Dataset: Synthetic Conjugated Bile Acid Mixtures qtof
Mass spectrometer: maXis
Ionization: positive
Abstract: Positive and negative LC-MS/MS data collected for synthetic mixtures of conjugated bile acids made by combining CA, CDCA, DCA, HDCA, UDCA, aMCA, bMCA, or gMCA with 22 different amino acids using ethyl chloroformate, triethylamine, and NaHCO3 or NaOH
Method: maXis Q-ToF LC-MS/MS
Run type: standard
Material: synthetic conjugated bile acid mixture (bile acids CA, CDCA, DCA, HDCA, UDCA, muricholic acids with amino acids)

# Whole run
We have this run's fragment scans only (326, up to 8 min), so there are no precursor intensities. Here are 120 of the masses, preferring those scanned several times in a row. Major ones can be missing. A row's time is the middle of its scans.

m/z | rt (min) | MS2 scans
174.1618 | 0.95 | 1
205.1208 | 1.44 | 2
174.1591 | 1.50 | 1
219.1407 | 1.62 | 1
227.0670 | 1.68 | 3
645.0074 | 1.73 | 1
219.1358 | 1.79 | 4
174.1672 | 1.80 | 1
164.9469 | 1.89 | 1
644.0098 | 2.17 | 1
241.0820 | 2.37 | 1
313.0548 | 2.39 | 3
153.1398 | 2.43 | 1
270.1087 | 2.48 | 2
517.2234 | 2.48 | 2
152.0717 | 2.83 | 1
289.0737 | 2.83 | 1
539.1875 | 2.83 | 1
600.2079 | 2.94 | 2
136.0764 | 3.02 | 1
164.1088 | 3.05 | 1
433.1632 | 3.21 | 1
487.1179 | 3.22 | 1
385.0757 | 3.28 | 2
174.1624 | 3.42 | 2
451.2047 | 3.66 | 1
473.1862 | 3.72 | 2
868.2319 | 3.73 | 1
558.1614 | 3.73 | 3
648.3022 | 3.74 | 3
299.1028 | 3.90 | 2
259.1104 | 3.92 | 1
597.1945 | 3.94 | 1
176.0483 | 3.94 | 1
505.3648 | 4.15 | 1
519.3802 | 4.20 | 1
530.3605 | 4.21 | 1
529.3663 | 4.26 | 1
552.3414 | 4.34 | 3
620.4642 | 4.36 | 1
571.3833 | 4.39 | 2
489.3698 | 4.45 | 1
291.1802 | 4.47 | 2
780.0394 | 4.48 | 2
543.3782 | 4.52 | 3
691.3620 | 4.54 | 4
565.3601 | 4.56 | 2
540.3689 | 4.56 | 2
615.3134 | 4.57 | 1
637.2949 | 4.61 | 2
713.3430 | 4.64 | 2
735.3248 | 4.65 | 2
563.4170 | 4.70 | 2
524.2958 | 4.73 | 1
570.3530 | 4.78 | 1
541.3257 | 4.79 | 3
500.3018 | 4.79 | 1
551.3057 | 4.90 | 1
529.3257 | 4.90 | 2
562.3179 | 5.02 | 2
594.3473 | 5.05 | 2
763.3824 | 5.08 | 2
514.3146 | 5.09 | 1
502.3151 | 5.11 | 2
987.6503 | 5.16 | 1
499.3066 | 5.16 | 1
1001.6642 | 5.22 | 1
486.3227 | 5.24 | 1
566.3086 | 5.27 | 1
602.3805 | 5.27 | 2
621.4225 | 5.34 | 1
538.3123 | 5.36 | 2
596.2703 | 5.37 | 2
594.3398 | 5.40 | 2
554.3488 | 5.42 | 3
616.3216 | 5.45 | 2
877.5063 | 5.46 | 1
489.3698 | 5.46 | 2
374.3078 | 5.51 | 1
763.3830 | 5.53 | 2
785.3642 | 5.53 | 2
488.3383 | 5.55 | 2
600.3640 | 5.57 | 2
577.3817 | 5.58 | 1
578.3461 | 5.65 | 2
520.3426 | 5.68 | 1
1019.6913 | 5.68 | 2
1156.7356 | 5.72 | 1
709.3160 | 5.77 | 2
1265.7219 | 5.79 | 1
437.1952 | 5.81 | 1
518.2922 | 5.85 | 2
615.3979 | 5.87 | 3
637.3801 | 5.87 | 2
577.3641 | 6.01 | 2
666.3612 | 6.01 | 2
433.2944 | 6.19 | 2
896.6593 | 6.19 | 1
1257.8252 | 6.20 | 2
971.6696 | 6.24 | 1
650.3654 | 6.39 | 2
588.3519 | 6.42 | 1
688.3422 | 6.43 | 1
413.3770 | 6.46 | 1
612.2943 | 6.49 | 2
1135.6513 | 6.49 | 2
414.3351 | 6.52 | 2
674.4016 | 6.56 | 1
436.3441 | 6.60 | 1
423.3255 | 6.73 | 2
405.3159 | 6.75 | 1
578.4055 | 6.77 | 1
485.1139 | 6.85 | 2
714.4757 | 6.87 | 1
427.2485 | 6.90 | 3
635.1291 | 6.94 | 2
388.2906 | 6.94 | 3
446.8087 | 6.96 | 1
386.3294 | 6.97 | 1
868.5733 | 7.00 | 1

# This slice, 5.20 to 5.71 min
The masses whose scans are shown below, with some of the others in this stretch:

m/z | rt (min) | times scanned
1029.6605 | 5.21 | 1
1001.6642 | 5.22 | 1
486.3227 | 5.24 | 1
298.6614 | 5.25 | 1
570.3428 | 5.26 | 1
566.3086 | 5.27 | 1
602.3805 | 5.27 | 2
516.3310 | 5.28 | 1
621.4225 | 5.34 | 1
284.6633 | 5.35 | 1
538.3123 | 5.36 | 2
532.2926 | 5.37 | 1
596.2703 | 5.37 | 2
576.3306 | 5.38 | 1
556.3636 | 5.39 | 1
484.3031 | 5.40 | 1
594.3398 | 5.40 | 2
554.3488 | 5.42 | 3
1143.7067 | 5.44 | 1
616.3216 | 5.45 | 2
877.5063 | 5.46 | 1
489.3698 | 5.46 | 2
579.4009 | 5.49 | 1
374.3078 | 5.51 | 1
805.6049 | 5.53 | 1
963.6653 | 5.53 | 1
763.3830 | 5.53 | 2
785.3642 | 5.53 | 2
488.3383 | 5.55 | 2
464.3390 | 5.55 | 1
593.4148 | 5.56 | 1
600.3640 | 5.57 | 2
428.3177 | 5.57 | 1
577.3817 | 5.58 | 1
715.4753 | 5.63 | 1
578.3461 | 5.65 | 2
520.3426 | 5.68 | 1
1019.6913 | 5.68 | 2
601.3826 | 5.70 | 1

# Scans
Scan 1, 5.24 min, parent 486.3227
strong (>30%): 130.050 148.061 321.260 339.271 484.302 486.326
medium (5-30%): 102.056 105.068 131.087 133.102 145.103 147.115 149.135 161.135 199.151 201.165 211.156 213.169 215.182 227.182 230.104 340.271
Ion formula C29H44NO5+; adduct and structure open. Class: Steroids and steroid derivatives.
Peak assignments: 486.326 precursor; 339.271 C24H35O+; 321.260 C24H33+; 230.104 C10H16NO5+; 227.182 C17H23+; 215.182 C16H23+; 201.165 C15H21+; 199.151 C15H19+; 161.135 C12H17+; 149.135 C11H17+; 148.061 C5H10NO4+; 145.103 C11H13+; 133.102 C10H13+; 131.087 C10H11+; 130.050 C5H8NO3+; 102.056 C4H8NO2+

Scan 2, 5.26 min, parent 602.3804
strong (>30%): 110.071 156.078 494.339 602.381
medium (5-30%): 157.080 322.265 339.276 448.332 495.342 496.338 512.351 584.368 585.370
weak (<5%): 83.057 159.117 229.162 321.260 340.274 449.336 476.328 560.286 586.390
C33H52N3O7+; most likely C33H51N3O7 as [M+H]+. No structure assigned.
Peak assignments: 602.381 precursor; 584.368 C33H50N3O6+; 512.351 C30H46N3O4+; 496.338 C26H46N3O6+; 494.339 C30H44N3O3+; 156.078 C6H10N3O2+; 110.071 C5H8N3+

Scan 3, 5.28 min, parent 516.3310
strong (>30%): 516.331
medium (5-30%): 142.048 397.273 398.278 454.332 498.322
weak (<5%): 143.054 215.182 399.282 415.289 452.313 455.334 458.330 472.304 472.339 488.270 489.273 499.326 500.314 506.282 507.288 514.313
[M+Na]+, C28H47NO6, CC(O)C(NC(=O)CCC(C)C1CCC2C3CCC4CC(O)CCC4(C)C3CC(O)C12C)C(=O)O, Thr-DCA [level 2] A positional isomer or stereoisomer could give the same spectrum.
Peak assignments: 516.331 precursor; 498.322 C28H45NNaO5+; 472.339 C27H47NNaO4+; 454.332 C27H45NNaO3+; 142.048 C4H9NNaO3+

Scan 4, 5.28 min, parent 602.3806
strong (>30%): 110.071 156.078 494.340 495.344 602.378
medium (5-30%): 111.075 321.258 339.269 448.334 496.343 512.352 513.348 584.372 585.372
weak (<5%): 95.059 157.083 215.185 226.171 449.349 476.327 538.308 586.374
C33H52N3O7+; most likely C33H51N3O7 as [M+H]+. No structure assigned. Class: Steroids and steroid derivatives.
Peak assignments: 602.378 precursor; 584.372 C33H50N3O6+; 512.352 C30H46N3O4+; 494.340 C30H44N3O3+; 156.078 C6H10N3O2+; 110.071 C5H8N3+

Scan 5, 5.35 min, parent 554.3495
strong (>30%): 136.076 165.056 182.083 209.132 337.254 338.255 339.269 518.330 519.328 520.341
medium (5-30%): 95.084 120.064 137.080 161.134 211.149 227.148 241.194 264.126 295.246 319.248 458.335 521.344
Ion formula C33H48NO6+; adduct and structure open. Class: Steroids and steroid derivatives.
Peak assignments: 518.330 C33H44NO4+; 339.269 C24H35O+; 338.255 C16H36NO6+; 337.254 C24H33O+; 319.248 C17H35O5+; 295.246 C22H31+; 264.126 C14H18NO4+; 241.194 C18H25+; 211.149 C16H19+; 209.132 C16H17+; 182.083 C9H12NO3+; 165.056 C9H9O3+; 161.134 C12H17+; 136.076 C8H10NO+; 95.084 C7H11+

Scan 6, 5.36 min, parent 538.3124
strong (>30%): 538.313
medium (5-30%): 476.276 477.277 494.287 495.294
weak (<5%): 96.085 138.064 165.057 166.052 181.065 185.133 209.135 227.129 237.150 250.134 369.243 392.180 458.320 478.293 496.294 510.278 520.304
Elutes with scan 3, and the two masses fit one molecule, C28H47NO6, as [M+Na]+ there and [M+2Na-H]+ here. Going by this scan only: Precursor loses H2O to 520.304. Formula candidates: C27H44N3O8+ 0.15.

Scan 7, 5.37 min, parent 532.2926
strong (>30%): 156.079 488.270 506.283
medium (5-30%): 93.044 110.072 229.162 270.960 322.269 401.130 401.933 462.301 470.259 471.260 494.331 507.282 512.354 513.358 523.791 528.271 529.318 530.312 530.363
Formula candidates: C29H42NO8+ 0.09.

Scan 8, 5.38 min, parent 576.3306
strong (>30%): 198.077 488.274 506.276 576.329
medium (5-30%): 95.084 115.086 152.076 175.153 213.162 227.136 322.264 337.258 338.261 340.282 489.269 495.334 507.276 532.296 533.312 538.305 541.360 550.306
Ion formula C33H47NNaO6+; adduct and structure open. Another ion of the same compound would help confirm this.
Peak assignments: 576.329 precursor; 340.282 C18H39NNaO3+; 322.264 C16H36NO5+

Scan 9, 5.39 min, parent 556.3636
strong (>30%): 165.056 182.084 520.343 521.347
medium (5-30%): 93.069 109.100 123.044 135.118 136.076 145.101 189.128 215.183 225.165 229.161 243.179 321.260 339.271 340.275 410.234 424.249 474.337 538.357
C33H49NO6, [M+H]+: Tyr-DCA or an isomer (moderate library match). CC(CCC(=O)NC(Cc1ccc(O)cc1)C(=O)O)C1CCC2C3CCC4CC(O)CCC4(C)C3CC(O)C12C The spectrum does not separate it from Tyr-CDCA (CC(CCC(=O)NC(Cc1ccc(O)cc1)C(=O)O)C1CCC2C3C(O)CC4CC(O)CCC4(C)C3CCC12C).
Peak assignments: 520.343 C33H46NO4+; 339.271 C24H35O+; 321.260 C24H33+; 229.161 C16H21O+; 225.165 C17H21+; 215.183 C16H23+; 182.084 C9H12NO3+; 165.056 C9H9O3+; 145.101 C11H13+; 136.076 C8H10NO+; 135.118 C10H15+; 123.044 C7H7O2+; 109.100 C8H13+

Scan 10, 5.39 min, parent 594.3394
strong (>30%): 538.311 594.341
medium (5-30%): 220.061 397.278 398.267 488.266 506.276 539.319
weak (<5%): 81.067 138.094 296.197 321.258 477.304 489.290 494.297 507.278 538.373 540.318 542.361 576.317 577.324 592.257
[M+Na]+ of C33H49NO7; a weak lead is Ldopa-udca, CC(CCC(=O)NC(Cc1ccc(O)c(O)c1)C(=O)O)C1CCC2C3C(O)CC4CC(O)CCC4(C)C3CCC12C or something close to it. This scan alone may not settle the call.
Candidates for C33H49NO7 [M+Na]+, with the chance of each: Ldopa-udca, CC(CCC(=O)NC(Cc1ccc(O)c(O)c1)C(=O)O)C1CCC2C3C(O)CC4CC(O)CCC4(C)C3CCC12C (24%); something else (76%)
Peak assignments: 594.341 precursor; 538.311 C30H45NNaO6+; 494.297 C30H40NO5+; 138.094 C8H12NO+

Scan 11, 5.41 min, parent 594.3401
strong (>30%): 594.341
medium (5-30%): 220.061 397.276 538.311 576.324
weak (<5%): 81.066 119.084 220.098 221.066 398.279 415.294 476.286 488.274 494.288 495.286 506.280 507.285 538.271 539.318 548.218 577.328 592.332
Ion formula probably C33H49NNaO7+.
Peak assignments: 594.341 precursor; 538.311 C30H45NNaO6+; 476.286 C30H38NO4+

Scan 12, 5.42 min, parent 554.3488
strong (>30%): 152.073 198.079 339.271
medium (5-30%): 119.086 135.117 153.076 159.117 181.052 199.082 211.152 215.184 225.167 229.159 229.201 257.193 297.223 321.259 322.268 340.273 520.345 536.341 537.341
Ion formula C33H48NO6+; adduct and structure open. Class: Steroids and steroid derivatives.
Peak assignments: 536.341 C33H46NO5+; 339.271 C24H35O+; 321.259 C24H33+; 297.223 C21H29O+; 257.193 C18H25O+; 229.159 C16H21O+; 225.167 C17H21+; 198.079 C9H12NO4+; 181.052 C9H9O4+; 159.117 C12H15+; 152.073 C8H10NO2+; 135.117 C10H15+; 119.086 C9H11+

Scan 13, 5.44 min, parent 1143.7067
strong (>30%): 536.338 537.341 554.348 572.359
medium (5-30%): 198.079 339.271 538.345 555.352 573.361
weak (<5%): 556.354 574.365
Appears at about the same time as scan 10, and together they fit one molecule, C33H49NO7, as [M+Na]+ there and [2M+H]+ here. That would make the ion C66H99N2O14+.

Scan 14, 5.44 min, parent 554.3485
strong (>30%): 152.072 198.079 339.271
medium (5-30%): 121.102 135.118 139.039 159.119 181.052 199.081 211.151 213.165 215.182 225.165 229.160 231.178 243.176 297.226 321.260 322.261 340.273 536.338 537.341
Ion formula C33H48NO6+; adduct and structure open. Class: Steroids and steroid derivatives.
Peak assignments: 536.338 C33H46NO5+; 339.271 C24H35O+; 321.260 C24H33+; 297.226 C21H29O+; 243.176 C17H23O+; 231.178 C16H23O+; 229.160 C16H21O+; 225.165 C17H21+; 215.182 C16H23+; 213.165 C16H21+; 211.151 C16H19+; 198.079 C9H12NO4+; 181.052 C9H9O4+; 159.119 C12H15+; 152.072 C8H10NO2+; 139.039 C7H7O3+; 135.118 C10H15+; 121.102 C9H13+

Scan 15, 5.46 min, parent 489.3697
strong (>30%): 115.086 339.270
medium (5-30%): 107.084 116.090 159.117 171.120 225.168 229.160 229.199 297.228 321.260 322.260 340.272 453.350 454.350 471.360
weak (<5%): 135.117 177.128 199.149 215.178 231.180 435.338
Ion formula C29H49N2O4+; adduct and structure open. Class: Steroids and steroid derivatives.
Peak assignments: 471.360 C29H47N2O3+; 453.350 C29H45N2O2+; 435.338 C29H43N2O+; 229.199 C17H25+; 229.160 C16H21O+; 225.168 C17H21+; 215.178 C11H23N2O2+; 199.149 C15H19+; 177.128 C12H17O+; 171.120 C13H15+; 159.117 C12H15+; 135.117 C10H15+; 115.086 C5H11N2O+; 107.084 C3H11N2O2+

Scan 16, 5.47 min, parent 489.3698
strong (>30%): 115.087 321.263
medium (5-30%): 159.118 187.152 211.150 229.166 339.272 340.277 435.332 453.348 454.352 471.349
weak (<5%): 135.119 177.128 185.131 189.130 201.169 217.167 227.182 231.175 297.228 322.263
Ion formula C29H49N2O4+; adduct and structure open. Class: Steroids and steroid derivatives.
Peak assignments: 453.348 C29H45N2O2+; 339.272 C24H35O+; 231.175 C16H23O+; 211.150 C16H19+; 177.128 C12H17O+; 159.118 C12H15+; 115.087 C5H11N2O+

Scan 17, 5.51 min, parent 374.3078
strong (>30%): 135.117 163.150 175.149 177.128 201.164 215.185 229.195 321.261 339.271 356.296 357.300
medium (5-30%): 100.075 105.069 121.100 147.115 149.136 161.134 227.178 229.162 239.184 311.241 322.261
Ion formula probably C24H40NO2+.
Peak assignments: 356.296 C24H38NO+; 339.271 C24H35O+; 321.261 C24H33+; 311.241 C22H31O+; 229.195 C17H25+; 229.162 C16H21O+; 201.164 C15H21+; 177.128 C12H17O+; 175.149 C13H19+; 163.150 C12H19+; 161.134 C12H17+; 135.117 C10H15+; 121.100 C9H13+; 105.069 C8H9+; 100.075 C5H10NO+

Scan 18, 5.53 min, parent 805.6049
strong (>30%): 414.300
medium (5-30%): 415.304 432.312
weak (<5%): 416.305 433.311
Ion formula probably C48H82N2NaO6+.

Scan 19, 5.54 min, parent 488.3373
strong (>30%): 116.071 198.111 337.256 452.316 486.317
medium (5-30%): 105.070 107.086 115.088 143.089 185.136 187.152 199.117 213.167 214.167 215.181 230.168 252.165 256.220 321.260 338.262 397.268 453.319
Ion formula C29H46NO5+; adduct and structure open. Class: Steroids and steroid derivatives.
Peak assignments: 452.316 C29H42NO3+; 337.256 C24H33O+; 321.260 C24H33+; 215.181 C16H23+; 213.167 C16H21+; 198.111 C10H16NO3+; 116.071 C5H10NO2+; 107.086 C8H11+; 105.070 C8H9+

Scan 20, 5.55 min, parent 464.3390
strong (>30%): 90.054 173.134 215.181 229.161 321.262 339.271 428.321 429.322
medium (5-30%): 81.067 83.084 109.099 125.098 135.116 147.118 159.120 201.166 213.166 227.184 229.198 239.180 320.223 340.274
Likely Ala-DCA, CC(NC(=O)CCC(C)C1CCC2C3CCC4CC(O)CCC4(C)C3CC(O)C12C)C(=O)O or a close isomer (C27H45NO5, [M+H]+). Class: Steroids and steroid derivatives.
Peak assignments: 428.321 C27H42NO3+; 339.271 C24H35O+; 320.223 C19H30NO3+; 239.180 C18H23+; 229.198 C17H25+; 229.161 C16H21O+; 215.181 C16H23+; 213.166 C16H21+; 201.166 C15H21+; 173.134 C13H17+; 147.118 C11H15+; 125.098 C8H13O+; 83.084 C6H11+

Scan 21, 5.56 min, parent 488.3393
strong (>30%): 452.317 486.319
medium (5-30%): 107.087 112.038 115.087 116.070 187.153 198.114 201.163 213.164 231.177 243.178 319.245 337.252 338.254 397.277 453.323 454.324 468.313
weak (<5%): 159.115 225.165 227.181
Ion formula C29H46NO5+; adduct and structure open.

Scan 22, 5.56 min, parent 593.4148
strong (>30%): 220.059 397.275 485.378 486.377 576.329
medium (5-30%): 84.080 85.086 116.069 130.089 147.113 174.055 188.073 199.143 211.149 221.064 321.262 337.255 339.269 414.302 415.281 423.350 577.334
Small ions: 130.089 C6H12NO2+, 84.080 C5H10N+.

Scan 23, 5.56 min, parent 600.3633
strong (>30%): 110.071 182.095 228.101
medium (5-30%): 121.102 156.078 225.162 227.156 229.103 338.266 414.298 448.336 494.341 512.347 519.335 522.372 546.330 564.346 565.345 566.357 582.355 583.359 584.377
Precursor loses H2O to 582.355, 2 H2O to 564.346. Formula candidates: C33H50N3O7+ 0.12; C31H51N3NaO7+ 0.11.

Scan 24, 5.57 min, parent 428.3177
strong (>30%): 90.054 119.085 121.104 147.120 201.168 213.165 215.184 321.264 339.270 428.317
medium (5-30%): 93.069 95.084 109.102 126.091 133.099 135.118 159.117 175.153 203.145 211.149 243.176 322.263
Elutes with scan 20, and the two masses fit one molecule, C27H45NO5, as [M+H]+ there and [M+H-2H2O]+ here. From this scan alone: Small ions: 121.104 C9H13+, 90.054 C3H8NO2+.

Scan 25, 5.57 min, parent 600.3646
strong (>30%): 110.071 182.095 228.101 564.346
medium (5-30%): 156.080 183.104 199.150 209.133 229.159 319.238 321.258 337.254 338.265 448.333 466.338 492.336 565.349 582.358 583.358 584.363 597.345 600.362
Precursor loses H2O to 582.358, 2 H2O to 564.346.

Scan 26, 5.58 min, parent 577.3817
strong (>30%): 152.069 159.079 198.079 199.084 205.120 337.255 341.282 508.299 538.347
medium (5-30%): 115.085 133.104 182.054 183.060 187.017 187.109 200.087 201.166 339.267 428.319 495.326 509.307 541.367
Precursor loses 2 H2O to 541.367. Small ions: 115.085 C5H11N2O+.

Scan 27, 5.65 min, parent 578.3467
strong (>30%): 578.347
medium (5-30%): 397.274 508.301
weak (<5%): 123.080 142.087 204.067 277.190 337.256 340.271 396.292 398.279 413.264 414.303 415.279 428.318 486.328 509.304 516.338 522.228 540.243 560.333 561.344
Ion formula probably C33H49NNaO6+.
Candidates for C33H49NO6 [M+Na]+, with the chance of each: Tyr-CDCA, CC(CCC(=O)NC(Cc1ccc(O)cc1)C(=O)O)C1CCC2C3C(O)CC4CC(O)CCC4(C)C3CCC12C (7%); CC(CCC(=O)NC(Cc1ccc(O)cc1)C(=O)O)C1CCC2C3C(O)CC4CCCCC4(C)C3CC(O)C12C (in silico) (5%); CC(CCC(=O)NC(Cc1cccc(O)c1)C(=O)O)C1CCC2C3C(O)CC4CC(O)CCC4(C)C3CCC12C (in silico) (3%); something else (85%)
Peak assignments: 578.347 precursor; 560.333 C33H47NNaO5+; 508.301 C29H43NNaO5+; 486.328 C29H44NO5+; 413.264 C24H38NaO4+; 337.256 C24H33O+; 142.087 C7H12NO2+

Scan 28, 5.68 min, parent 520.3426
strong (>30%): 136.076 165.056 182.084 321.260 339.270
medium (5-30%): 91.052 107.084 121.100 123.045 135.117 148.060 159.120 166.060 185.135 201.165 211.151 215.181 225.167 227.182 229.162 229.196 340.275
Ion formula C33H46NO4+; adduct and structure open. Class: Steroids and steroid derivatives.
Peak assignments: 339.270 C24H35O+; 321.260 C24H33+; 229.196 C17H25+; 229.162 C16H21O+; 227.182 C17H23+; 225.167 C17H21+; 215.181 C16H23+; 211.151 C16H19+; 201.165 C15H21+; 185.135 C14H17+; 182.084 C9H12NO3+; 165.056 C9H9O3+; 148.060 C5H10NO4+; 136.076 C8H10NO+; 135.117 C10H15+; 123.045 C7H7O2+; 121.100 C9H13+; 107.084 C8H11+

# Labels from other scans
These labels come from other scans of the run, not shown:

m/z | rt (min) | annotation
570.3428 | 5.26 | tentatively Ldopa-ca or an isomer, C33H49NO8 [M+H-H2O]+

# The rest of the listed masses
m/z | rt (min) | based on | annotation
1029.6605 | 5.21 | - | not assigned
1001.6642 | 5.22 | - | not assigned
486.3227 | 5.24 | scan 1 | C29H44NO5+
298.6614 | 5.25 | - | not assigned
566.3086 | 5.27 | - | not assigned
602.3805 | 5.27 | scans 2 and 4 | probably C33H51N3O7 [M+H]+
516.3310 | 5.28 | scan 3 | putatively Thr-DCA, C28H47NO6 [M+Na]+
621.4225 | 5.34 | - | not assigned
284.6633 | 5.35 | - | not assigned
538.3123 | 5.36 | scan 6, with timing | probably [M+2Na-H]+ of the molecule that gives 516.3310 (putatively Thr-DCA)
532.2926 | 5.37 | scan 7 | not assigned
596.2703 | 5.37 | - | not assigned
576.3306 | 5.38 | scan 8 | probably C33H47NNaO6+
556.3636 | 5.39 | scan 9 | tentatively Tyr-DCA or an isomer, C33H49NO6 [M+H]+
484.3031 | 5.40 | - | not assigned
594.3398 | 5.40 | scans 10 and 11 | tentatively Ldopa-udca or an isomer, C33H49NO7 [M+Na]+
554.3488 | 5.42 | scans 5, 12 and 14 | C33H48NO6+
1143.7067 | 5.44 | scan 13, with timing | probably [2M+H]+ of the molecule that gives 594.3398 (tentatively Ldopa-udca or an isomer)
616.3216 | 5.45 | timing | probably [M+2Na-H]+ of the molecule that gives 594.3398 (tentatively Ldopa-udca or an isomer)
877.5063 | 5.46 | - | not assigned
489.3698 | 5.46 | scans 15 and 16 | C29H49N2O4+
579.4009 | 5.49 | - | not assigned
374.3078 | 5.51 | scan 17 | tentatively C24H40NO2+
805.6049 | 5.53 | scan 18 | tentatively C48H82N2NaO6+
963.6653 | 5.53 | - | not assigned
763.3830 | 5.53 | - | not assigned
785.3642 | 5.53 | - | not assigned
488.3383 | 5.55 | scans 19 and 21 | C29H46NO5+
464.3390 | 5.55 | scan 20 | likely Ala-DCA or an isomer, C27H45NO5 [M+H]+
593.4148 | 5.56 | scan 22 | not assigned
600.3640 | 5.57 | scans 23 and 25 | not assigned
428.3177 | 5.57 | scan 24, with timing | probably [M+H-2H2O]+ of the molecule that gives 464.3390 (likely Ala-DCA or an isomer)
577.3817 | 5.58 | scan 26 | not assigned
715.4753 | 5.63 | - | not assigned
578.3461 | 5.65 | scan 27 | tentatively C33H49NNaO6+
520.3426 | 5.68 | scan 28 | C33H46NO4+
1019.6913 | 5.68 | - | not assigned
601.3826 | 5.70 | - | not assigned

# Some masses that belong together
- At 5.28 min, 2 masses probably come from one molecule, putatively Thr-DCA (C28H47NO6): 516.3310 [M+Na]+ and 538.3123 [M+2Na-H]+.
- At 5.40 min, 3 masses probably come from one molecule, tentatively Ldopa-udca or an isomer (C33H49NO7): 594.3398 [M+Na]+, 616.3216 [M+2Na-H]+ and 1143.7067 [2M+H]+.
- At 5.55 min, 2 masses probably come from one molecule, likely Ala-DCA or an isomer (C27H45NO5): 464.3390 [M+H]+ and 428.3177 [M+H-2H2O]+.